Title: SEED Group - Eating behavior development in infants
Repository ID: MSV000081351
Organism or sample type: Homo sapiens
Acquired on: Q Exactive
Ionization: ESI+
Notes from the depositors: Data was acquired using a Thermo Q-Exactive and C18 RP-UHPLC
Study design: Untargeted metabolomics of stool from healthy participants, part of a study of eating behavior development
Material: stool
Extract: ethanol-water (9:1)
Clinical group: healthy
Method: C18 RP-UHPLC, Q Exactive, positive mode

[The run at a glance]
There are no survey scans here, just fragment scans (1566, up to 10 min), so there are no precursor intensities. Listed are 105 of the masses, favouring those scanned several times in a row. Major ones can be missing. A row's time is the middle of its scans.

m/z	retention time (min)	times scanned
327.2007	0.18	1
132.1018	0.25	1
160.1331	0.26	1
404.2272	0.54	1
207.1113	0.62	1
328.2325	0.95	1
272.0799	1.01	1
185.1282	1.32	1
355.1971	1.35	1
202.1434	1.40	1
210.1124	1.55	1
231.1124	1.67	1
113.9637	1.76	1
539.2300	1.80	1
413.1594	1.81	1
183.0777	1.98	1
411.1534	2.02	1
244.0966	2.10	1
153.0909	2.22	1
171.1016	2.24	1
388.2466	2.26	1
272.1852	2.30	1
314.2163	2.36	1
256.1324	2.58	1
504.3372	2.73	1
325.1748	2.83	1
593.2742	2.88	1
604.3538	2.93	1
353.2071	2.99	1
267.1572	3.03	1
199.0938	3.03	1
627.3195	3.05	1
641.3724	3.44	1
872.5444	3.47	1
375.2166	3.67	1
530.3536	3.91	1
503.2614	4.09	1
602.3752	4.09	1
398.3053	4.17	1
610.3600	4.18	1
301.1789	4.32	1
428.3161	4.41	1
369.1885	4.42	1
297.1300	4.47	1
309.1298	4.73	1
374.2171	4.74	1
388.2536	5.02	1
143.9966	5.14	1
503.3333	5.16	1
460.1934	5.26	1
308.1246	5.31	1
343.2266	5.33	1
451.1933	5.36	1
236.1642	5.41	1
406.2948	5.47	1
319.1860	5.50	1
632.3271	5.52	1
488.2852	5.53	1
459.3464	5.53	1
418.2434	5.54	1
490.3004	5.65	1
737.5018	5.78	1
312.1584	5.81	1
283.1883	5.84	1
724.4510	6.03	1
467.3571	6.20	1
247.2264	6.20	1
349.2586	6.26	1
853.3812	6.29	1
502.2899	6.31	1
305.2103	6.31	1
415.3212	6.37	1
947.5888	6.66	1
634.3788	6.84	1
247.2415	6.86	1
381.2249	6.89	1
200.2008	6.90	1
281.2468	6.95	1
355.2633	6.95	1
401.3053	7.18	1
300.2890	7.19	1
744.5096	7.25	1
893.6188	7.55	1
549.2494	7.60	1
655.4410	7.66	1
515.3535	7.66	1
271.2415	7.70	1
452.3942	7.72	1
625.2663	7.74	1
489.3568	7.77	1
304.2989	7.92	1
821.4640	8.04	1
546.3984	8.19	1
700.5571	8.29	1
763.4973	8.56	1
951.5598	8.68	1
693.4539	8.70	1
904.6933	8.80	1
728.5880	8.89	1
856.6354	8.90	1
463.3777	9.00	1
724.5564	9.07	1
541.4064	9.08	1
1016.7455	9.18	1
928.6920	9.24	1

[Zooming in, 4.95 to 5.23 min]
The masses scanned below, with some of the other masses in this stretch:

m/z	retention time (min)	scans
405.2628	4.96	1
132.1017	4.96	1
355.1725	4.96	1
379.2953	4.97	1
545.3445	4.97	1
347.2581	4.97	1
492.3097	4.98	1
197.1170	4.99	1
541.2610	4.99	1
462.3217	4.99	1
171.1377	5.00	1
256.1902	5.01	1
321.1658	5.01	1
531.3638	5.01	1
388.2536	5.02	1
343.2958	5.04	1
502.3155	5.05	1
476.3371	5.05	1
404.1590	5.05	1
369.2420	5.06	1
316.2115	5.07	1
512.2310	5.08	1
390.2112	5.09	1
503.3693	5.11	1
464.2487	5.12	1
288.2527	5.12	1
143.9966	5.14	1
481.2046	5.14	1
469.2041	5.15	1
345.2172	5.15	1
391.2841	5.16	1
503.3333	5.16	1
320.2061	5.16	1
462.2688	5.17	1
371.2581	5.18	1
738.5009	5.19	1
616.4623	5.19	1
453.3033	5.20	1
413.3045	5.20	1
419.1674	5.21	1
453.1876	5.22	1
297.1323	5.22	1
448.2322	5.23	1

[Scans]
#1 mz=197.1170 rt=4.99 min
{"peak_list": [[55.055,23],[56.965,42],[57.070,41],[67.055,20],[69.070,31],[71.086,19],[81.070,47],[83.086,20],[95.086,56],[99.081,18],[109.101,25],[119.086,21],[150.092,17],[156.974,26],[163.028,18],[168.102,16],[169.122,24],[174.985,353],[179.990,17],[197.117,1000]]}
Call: Likely formula C11H16O3 ([M+H]+, ion C11H17O3+).

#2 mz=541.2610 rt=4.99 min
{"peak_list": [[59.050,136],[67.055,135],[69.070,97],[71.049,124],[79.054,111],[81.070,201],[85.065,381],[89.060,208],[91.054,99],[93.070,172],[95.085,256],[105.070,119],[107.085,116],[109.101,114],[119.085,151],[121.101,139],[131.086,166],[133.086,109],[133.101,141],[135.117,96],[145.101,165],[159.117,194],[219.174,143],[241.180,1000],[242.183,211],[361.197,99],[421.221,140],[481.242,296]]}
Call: Ion formula probably C27H41O11+. A better scan would help confirm this. (p = 0.74).
Annotated peaks: m/z 481.242 C25H37O9+ (loss of C2H4O2) | m/z 421.221 C23H33O7+ (loss of C4H8O4) | m/z 241.180 C14H25O3+ | m/z 219.174 C15H23O+ | m/z 159.117 C12H15+ | m/z 145.101 C11H13+ | m/z 135.117 C10H15+ | m/z 131.086 C10H11+ | m/z 119.085 C9H11+ | m/z 109.101 C8H13+ | m/z 107.085 C8H11+ | m/z 105.070 C8H9+ | m/z 95.085 C7H11+ | m/z 93.070 C7H9+ | m/z 91.054 C7H7+ | m/z 89.060 C4H9O2+ | m/z 85.065 C5H9O+ | m/z 81.070 C6H9+ | m/z 79.054 C6H7+ | m/z 71.049 C4H7O+ | m/z 69.070 C5H9+ | m/z 67.055 C5H7+ | m/z 59.050 C3H7O+

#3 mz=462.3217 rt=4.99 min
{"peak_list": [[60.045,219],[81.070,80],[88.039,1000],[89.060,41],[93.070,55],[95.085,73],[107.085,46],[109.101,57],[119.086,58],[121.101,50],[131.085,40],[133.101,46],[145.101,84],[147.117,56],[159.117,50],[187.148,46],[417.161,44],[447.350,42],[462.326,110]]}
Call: Likely formula C27H43NO5 ([M+H]+, ion C27H44NO5+). A better scan would help confirm this. (p = 0.71).
Annotated peaks: m/z 462.326 precursor | m/z 187.148 C14H19+ | m/z 159.117 C12H15+ | m/z 147.117 C11H15+ | m/z 145.101 C11H13+ | m/z 131.085 C10H11+ | m/z 119.086 C9H11+ | m/z 109.101 C8H13+ | m/z 107.085 C8H11+ | m/z 95.085 C7H11+ | m/z 93.070 C7H9+ | m/z 88.039 C3H6NO2+ | m/z 81.070 C6H9+ | m/z 60.045 C2H6NO+
Candidates for C27H43NO5 [M+H]+, with the chance of each: 0.17 CC(=O)C1CCC2C3CCC4CC(CC(NC(C)C(=O)O)C(=O)O)CCC4(C)C3CCC12C | 0.83 something else

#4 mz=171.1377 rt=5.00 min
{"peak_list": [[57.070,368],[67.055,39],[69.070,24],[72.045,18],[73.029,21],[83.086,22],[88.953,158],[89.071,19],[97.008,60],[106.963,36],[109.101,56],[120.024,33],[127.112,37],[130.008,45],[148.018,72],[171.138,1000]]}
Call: [M+H-H2O]+ of C10H20O3; a weak lead is 2-hydroxyethyl octanoate, CCCCCCCC(=O)OCCO or something close to it. (p = 0.51).
Annotated peaks: m/z 171.138 precursor | m/z 127.112 C8H15O+ (loss of C2H4O) | m/z 109.101 C8H13+ (loss of C2H6O2) | m/z 83.086 C6H11+ (loss of C4H8O2) | m/z 73.029 C3H5O2+ (loss of C7H14) | m/z 69.070 C5H9+ (loss of C5H10O2) | m/z 67.055 C5H7+ (loss of C5H12O2) | m/z 57.070 C4H9+ (loss of C6H10O2)
Candidates for C10H20O3 [M+H-H2O]+, with the chance of each: 0.37 2-hydroxyethyl octanoate, CCCCCCCC(=O)OCCO | 0.63 something else

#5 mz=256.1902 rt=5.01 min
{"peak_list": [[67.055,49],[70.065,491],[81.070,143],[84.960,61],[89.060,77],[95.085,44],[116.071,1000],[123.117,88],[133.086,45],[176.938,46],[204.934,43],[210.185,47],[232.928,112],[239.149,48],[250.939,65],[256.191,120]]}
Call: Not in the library, but it fragments like Leu-C9:0 (CCCCCCCCC(=O)NC(CC(C)C)C(=O)O) offset by -16.0313 = -CH4. Formula C14H25NO3, [M+H]+. Treat the relationship as a lead only.
Annotated peaks: m/z 256.191 precursor | m/z 210.185 C13H24NO+ (loss of CH2O2) | m/z 123.117 C9H15+ (loss of C5H11NO3) | m/z 116.071 C5H10NO2+ (loss of C9H16O) | m/z 95.085 C7H11+ (loss of C7H15NO3) | m/z 81.070 C6H9+ (loss of C8H17NO3) | m/z 70.065 C4H8N+ (loss of C10H18O3) | m/z 67.055 C5H7+ (loss of C9H19NO3)

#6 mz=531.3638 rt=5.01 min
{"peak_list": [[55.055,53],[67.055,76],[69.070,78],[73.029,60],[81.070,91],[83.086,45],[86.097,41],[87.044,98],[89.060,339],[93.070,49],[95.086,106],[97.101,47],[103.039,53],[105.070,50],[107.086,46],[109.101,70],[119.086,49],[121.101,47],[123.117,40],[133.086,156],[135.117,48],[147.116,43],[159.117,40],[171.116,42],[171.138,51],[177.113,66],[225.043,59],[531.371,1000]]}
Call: Formula candidates: C27H51N2O8+ 0.39. Small ions: 171.116 C13H15+, 159.117 C12H15+, 147.116 C11H15+, 135.117 C10H15+, 123.117 C9H15+, 119.086 C9H11+, 109.101 C8H13+, 107.086 C8H11+, 105.070 C8H9+, 103.039 C4H7O3+, 97.101 C7H13+, 95.086 C7H11+, 93.070 C7H9+, 89.060 C4H9O2+, 87.044 C4H7O2+, 86.097 C5H12N+, 83.086 C6H11+, 81.070 C6H9+, 73.029 C3H5O2+, 69.070 C5H9+, 67.055 C5H7+, 55.055 C4H7+. Commonly read as 89.060 (polyethylene glycol unit), though other structures fit.

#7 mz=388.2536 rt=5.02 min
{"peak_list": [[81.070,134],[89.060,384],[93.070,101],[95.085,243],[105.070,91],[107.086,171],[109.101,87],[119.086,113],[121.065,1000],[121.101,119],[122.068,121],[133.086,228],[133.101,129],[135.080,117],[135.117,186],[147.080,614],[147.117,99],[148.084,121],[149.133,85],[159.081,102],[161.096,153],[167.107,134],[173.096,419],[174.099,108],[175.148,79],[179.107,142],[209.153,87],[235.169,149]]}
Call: Likely Octaethylene glycol, OCCOCCOCCOCCOCCOCCOCCOCCO (C16H34O9, [M+NH4]+). (p = 0.83). Likely class: Organooxygen compounds. A better scan would help confirm this.
Annotated peaks: m/z 209.153 C13H21O2+ | m/z 179.107 C11H15O2+ | m/z 175.148 C13H19+ | m/z 173.096 C12H13O+ | m/z 167.107 C10H15O2+ | m/z 161.096 C11H13O+ | m/z 159.081 C11H11O+ | m/z 149.133 C11H17+ | m/z 147.117 C11H15+ | m/z 147.080 C10H11O+ | m/z 135.117 C10H15+ | m/z 135.080 C9H11O+ | m/z 121.065 C8H9O+ | m/z 119.086 C9H11+ | m/z 109.101 C8H13+ | m/z 107.086 C8H11+ | m/z 105.070 C8H9+ | m/z 95.085 C7H11+ | m/z 93.070 C7H9+ | m/z 89.060 C4H9O2+ (piece *CCOCCO) | m/z 81.070 C6H9+
Candidates for C16H34O9 [M+NH4]+, with the chance of each: 0.83 Octaethylene glycol, OCCOCCOCCOCCOCCOCCOCCOCCO | 0.17 something else

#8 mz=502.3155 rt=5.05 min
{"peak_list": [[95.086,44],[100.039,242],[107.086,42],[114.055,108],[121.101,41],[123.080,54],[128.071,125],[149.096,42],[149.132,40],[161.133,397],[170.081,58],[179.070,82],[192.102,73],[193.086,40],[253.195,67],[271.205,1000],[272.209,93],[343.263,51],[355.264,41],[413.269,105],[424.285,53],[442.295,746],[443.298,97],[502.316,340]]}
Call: The ion is C29H44NO6+. (p = 0.99). Likely class: Steroids and steroid derivatives.
Annotated peaks: m/z 502.316 precursor | m/z 442.295 C27H40NO4+ (loss of C2H4O2) | m/z 424.285 C27H38NO3+ (loss of C2H6O3) | m/z 413.269 C26H37O4+ (loss of C3H7NO2) | m/z 355.264 C24H35O2+ (loss of C5H9NO4) | m/z 343.263 C23H35O2+ (loss of C6H9NO4) | m/z 271.205 C19H27O+ | m/z 253.195 C19H25+ | m/z 193.086 C11H13O3+ | m/z 192.102 C11H14NO2+ | m/z 179.070 C10H11O3+ | m/z 170.081 C8H12NO3+ | m/z 161.133 C12H17+ | m/z 149.132 C11H17+ | m/z 149.096 C10H13O+ | m/z 128.071 C6H10NO2+ | m/z 123.080 C8H11O+ | m/z 114.055 C5H8NO2+ | m/z 107.086 C8H11+ | m/z 100.039 C4H6NO2+ | m/z 95.086 C7H11+

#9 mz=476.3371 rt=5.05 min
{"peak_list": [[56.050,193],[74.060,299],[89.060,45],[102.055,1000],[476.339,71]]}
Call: Ion formula probably C28H46NO5+. (p = 0.83). Likely class: Steroids and steroid derivatives.
Annotated peaks: m/z 476.339 precursor | m/z 102.055 C4H8NO2+ | m/z 74.060 C3H8NO+ | m/z 56.050 C3H6N+

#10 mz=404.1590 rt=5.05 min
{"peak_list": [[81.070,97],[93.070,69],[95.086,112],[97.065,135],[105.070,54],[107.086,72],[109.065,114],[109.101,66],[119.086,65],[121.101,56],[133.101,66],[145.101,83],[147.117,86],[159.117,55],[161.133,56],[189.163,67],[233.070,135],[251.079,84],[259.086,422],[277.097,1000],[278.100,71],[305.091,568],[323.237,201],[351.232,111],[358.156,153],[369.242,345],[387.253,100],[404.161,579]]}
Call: Formula candidates: C23H22N3O4+ 0.20. Small ions: 161.133 C12H17+, 159.117 C12H15+, 147.117 C11H15+, 145.101 C11H13+, 119.086 C9H11+, 109.101 C8H13+, 109.065 C7H9O+, 107.086 C8H11+, 105.070 C8H9+, 95.086 C7H11+, 93.070 C7H9+, 81.070 C6H9+.

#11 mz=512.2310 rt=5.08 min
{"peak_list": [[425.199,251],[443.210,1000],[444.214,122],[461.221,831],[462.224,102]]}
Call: Formula candidates: C25H38NO8S+ 0.69. Top candidate: [M+H]+ of C25H37NO8S. Under C25H38NO8S+: assigned product ions: 443.210 C22H35O7S+, 425.199 C22H33O6S+.

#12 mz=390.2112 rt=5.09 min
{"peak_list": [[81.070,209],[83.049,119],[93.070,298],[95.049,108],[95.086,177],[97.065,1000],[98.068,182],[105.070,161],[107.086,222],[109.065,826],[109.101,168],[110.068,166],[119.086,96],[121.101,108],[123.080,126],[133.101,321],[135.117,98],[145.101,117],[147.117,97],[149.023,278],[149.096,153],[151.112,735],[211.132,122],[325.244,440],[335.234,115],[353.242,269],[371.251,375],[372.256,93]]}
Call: Likely formula C18H28O8 ([M+NH4]+, ion C18H32NO8+). (p = 0.93). Likely class: Carboxylic acids and derivatives. A better scan would help confirm this.
Annotated peaks: m/z 211.132 C12H19O3+ (loss of C6H13NO5) | m/z 151.112 C10H15O+ | m/z 149.096 C10H13O+ | m/z 149.023 C8H5O3+ | m/z 147.117 C11H15+ | m/z 145.101 C11H13+ | m/z 135.117 C10H15+ | m/z 123.080 C8H11O+ | m/z 119.086 C9H11+ | m/z 109.101 C8H13+ | m/z 109.065 C7H9O+ | m/z 107.086 C8H11+ | m/z 105.070 C8H9+ | m/z 97.065 C6H9O+ | m/z 95.086 C7H11+ | m/z 95.049 C6H7O+ | m/z 93.070 C7H9+ | m/z 83.049 C5H7O+ | m/z 81.070 C6H9+

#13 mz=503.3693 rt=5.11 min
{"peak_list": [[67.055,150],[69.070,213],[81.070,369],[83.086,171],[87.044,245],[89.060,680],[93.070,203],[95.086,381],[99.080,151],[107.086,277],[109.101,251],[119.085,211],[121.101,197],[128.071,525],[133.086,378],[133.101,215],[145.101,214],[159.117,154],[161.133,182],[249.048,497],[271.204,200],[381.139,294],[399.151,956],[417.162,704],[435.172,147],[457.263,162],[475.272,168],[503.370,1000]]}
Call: Ion formula probably C29H52NaO5+. This ion alone may not settle the call. (p = 0.71).
Annotated peaks: m/z 503.370 precursor | m/z 161.133 C12H17+ | m/z 159.117 C12H15+ | m/z 145.101 C11H13+ | m/z 119.085 C9H11+ | m/z 109.101 C8H13+ | m/z 107.086 C8H11+ | m/z 99.080 C6H11O+ | m/z 95.086 C7H11+ | m/z 93.070 C7H9+ | m/z 87.044 C4H7O2+ | m/z 83.086 C6H11+ | m/z 81.070 C6H9+ | m/z 69.070 C5H9+ | m/z 67.055 C5H7+

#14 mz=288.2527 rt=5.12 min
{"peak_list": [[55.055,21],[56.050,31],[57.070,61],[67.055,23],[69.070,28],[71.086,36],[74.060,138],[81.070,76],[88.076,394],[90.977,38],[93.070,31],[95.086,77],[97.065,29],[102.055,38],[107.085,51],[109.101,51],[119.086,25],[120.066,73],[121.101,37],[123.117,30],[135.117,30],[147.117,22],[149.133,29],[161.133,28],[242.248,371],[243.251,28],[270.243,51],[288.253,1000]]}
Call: Likely formula C16H33NO3 ([M+H]+, ion C16H34NO3+). (p = 0.92). Likely class: Carboxylic acids and derivatives.
Annotated peaks: m/z 288.253 precursor | m/z 270.243 C16H32NO2+ (loss of H2O) | m/z 242.248 C15H32NO+ (loss of CH2O2) | m/z 149.133 C11H17+ | m/z 147.117 C11H15+ | m/z 135.117 C10H15+ | m/z 123.117 C9H15+ | m/z 120.066 C4H10NO3+ (loss of C12H24) | m/z 119.086 C9H11+ | m/z 109.101 C8H13+ | m/z 107.085 C8H11+ | m/z 102.055 C4H8NO2+ (loss of C12H26O) | m/z 97.065 C6H9O+ | m/z 95.086 C7H11+ | m/z 93.070 C7H9+ | m/z 88.076 C4H10NO+ | m/z 81.070 C6H9+ | m/z 74.060 C3H8NO+ | m/z 71.086 C5H11+ | m/z 69.070 C5H9+ | m/z 67.055 C5H7+ | m/z 57.070 C4H9+ | m/z 56.050 C3H6N+ | m/z 55.055 C4H7+
Candidates for C16H33NO3 [M+H]+, with the chance of each: 0.25 2-[dodecyl(2-hydroxyethyl)amino]acetic acid, CCCCCCCCCCCCN(CCO)CC(=O)O | 0.75 something else

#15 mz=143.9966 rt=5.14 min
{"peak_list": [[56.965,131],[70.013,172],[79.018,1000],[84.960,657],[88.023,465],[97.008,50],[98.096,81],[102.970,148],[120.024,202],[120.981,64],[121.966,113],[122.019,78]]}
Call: Small ions: 79.018 C5H3O+.

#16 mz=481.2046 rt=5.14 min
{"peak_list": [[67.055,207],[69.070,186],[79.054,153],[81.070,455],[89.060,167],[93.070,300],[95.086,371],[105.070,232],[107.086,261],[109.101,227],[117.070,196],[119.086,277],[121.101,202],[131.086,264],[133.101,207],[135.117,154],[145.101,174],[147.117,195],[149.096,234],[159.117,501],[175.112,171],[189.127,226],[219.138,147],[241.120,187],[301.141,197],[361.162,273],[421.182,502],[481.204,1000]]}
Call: Likely formula C22H34O10 ([M+Na]+, ion C22H34NaO10+). A better scan would help confirm this. (p = 0.90).
Annotated peaks: m/z 481.204 precursor | m/z 421.182 C20H30NaO8+ (loss of C2H4O2) | m/z 361.162 C18H26NaO6+ (loss of C4H8O4) | m/z 301.141 C16H22NaO4+ (loss of C6H12O6) | m/z 241.120 C14H18NaO2+ | m/z 219.138 C14H19O2+ | m/z 189.127 C13H17O+ | m/z 175.112 C12H15O+ | m/z 159.117 C12H15+ | m/z 149.096 C10H13O+ | m/z 147.117 C11H15+ | m/z 145.101 C11H13+ | m/z 135.117 C10H15+ | m/z 131.086 C10H11+ | m/z 119.086 C9H11+ | m/z 117.070 C9H9+ | m/z 109.101 C8H13+ | m/z 107.086 C8H11+ | m/z 105.070 C8H9+ | m/z 95.086 C7H11+ | m/z 93.070 C7H9+ | m/z 89.060 C4H9O2+ | m/z 81.070 C6H9+ | m/z 79.054 C6H7+ | m/z 69.070 C5H9+ | m/z 67.055 C5H7+

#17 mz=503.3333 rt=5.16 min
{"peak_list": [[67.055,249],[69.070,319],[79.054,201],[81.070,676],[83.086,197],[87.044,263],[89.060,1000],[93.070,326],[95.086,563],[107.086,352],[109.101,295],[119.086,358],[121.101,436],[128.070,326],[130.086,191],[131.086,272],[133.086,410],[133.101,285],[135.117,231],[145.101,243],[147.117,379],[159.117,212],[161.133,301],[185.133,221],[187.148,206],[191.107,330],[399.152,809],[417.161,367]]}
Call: Ion formula probably C30H47O6+. A better scan would help confirm this. (p = 0.65).
Annotated peaks: m/z 191.107 C12H15O2+ | m/z 187.148 C14H19+ | m/z 185.133 C14H17+ | m/z 161.133 C12H17+ | m/z 159.117 C12H15+ | m/z 147.117 C11H15+ | m/z 145.101 C11H13+ | m/z 135.117 C10H15+ | m/z 131.086 C10H11+ | m/z 119.086 C9H11+ | m/z 109.101 C8H13+ | m/z 107.086 C8H11+ | m/z 95.086 C7H11+ | m/z 93.070 C7H9+ | m/z 87.044 C4H7O2+ | m/z 83.086 C6H11+ | m/z 81.070 C6H9+ | m/z 79.054 C6H7+ | m/z 69.070 C5H9+ | m/z 67.055 C5H7+

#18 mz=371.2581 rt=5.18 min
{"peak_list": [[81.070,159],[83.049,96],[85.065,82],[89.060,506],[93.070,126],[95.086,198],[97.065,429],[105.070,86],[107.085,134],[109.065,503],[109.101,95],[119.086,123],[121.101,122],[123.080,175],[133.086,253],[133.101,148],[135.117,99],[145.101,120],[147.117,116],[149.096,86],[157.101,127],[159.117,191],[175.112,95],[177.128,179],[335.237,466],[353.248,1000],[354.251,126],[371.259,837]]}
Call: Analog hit: medrysone | CC(=O)C1CCC2C3CC(C)=C4CC(=O)CCC4(C)C3C(O)CC12C | [M+H]+ | delta +26.0157 | +C2H2. Ion C24H35O3+, neutral C24H34O3. The formula is firmer than the structure.
Annotated peaks: m/z 371.259 precursor | m/z 353.248 C24H33O2+ (loss of H2O) | m/z 335.237 C24H31O+ (loss of 2 H2O) | m/z 177.128 C12H17O+ (loss of C12H18O2) | m/z 175.112 C12H15O+ (loss of C12H20O2) | m/z 159.117 C12H15+ | m/z 157.101 C12H13+ | m/z 149.096 C10H13O+ | m/z 147.117 C11H15+ | m/z 145.101 C11H13+ | m/z 135.117 C10H15+ | m/z 123.080 C8H11O+ | m/z 119.086 C9H11+ | m/z 109.101 C8H13+ | m/z 109.065 C7H9O+ | m/z 107.085 C8H11+ | m/z 105.070 C8H9+ | m/z 97.065 C6H9O+ | m/z 95.086 C7H11+ | m/z 93.070 C7H9+ | m/z 85.065 C5H9O+ | m/z 83.049 C5H7O+ | m/z 81.070 C6H9+

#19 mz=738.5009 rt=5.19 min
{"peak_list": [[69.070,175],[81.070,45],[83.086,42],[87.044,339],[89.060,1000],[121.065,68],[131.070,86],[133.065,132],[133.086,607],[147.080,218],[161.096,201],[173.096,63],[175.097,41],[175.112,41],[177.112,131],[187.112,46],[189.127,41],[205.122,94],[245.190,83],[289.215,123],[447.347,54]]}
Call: Formula candidates: C37H72NO13+ 0.35. Small ions: 131.070 C6H11O3+, 121.065 C8H9O+, 89.060 C4H9O2+, 87.044 C4H7O2+, 69.070 C5H9+. Commonly read as 89.060 (polyethylene glycol unit), though other structures fit.

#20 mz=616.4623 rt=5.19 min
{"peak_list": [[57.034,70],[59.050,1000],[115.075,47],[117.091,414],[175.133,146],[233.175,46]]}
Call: Likely PPG (10), CC(O)COC(C)COC(C)COC(C)COC(C)COC(C)COC(C)COC(C)COC(C)COC(C)CO (C30H62O11, [M+NH4]+). (p = 0.81). Likely class: Organooxygen compounds.
Annotated peaks: m/z 233.175 C12H25O4+ | m/z 175.133 C9H19O3+ | m/z 117.091 C6H13O2+ | m/z 115.075 C6H11O2+ | m/z 59.050 C3H7O+ | m/z 57.034 C3H5O+
Candidates for C30H62O11 [M+NH4]+, with the chance of each: 0.81 PPG (10), CC(O)COC(C)COC(C)COC(C)COC(C)COC(C)COC(C)COC(C)COC(C)COC(C)CO | 0.06 CC(O)COC(C)COC(C)COC(C)COC(C)COCC(C)OCC(C)OCC(C)OCC(C)OCC(C)O | 0.13 something else

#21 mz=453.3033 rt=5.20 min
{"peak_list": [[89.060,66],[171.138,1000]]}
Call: The ion is C22H45O9+. (p = 0.99).
Annotated peaks: m/z 171.138 C10H19O2+ | m/z 89.060 C4H9O2+

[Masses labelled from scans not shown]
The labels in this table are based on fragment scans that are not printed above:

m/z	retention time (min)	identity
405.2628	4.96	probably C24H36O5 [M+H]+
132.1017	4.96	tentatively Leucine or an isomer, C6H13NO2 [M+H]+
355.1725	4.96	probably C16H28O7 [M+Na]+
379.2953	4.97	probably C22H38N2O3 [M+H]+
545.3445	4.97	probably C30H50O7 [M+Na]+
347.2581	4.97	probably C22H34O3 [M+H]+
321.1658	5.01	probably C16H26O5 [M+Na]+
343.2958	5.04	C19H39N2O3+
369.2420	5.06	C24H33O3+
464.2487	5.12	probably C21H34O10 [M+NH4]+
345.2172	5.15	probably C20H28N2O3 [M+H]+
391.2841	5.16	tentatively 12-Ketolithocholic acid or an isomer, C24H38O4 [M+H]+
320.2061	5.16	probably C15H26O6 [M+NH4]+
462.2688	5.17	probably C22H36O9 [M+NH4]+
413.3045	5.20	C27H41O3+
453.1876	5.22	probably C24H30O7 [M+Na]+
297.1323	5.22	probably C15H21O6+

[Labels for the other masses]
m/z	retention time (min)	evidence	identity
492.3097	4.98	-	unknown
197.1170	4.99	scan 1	probably C11H16O3 [M+H]+
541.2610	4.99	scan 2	tentatively C27H41O11+
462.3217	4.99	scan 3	probably C27H43NO5 [M+H]+
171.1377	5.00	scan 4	tentatively 2-hydroxyethyl octanoate or an isomer, C10H20O3 [M+H-H2O]+
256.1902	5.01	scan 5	probably C14H25NO3 [M+H]+
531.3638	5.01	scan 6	unknown
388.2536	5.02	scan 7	likely Octaethylene glycol, C16H34O9 [M+NH4]+, usually a lab contaminant
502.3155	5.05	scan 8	C29H44NO6+
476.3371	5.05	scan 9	tentatively C28H46NO5+
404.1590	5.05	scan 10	unknown
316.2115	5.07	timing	probably [M+NH4]+ of the molecule that gives 321.1658 (C16H26O5)
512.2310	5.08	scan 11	unknown
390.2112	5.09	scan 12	probably C18H28O8 [M+NH4]+
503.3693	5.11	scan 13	tentatively C29H52NaO5+
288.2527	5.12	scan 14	probably C16H33NO3 [M+H]+
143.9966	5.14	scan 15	unknown
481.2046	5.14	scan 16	probably C22H34O10 [M+Na]+
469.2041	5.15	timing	probably [M+Na]+ of the molecule that gives 464.2487 (C21H34O10)
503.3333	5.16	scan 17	tentatively C30H47O6+
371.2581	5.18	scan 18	probably C24H34O3 [M+H]+
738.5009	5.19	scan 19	unknown
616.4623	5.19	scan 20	likely PPG (10), C30H62O11 [M+NH4]+, usually a lab contaminant
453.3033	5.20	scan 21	C22H45O9+
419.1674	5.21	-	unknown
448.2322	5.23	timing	probably [M+NH4]+ of the molecule that gives 453.1876 (C24H30O7)

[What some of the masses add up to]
- At 5.01 min, 2 masses probably come from one molecule, C16H26O5: 321.1658 [M+Na]+ and 316.2115 [M+NH4]+.
- At 5.12 min, 2 masses probably come from one molecule, C21H34O10: 464.2487 [M+NH4]+ and 469.2041 [M+Na]+.
- At 5.22 min, 2 masses probably come from one molecule, C24H30O7: 453.1876 [M+Na]+ and 448.2322 [M+NH4]+.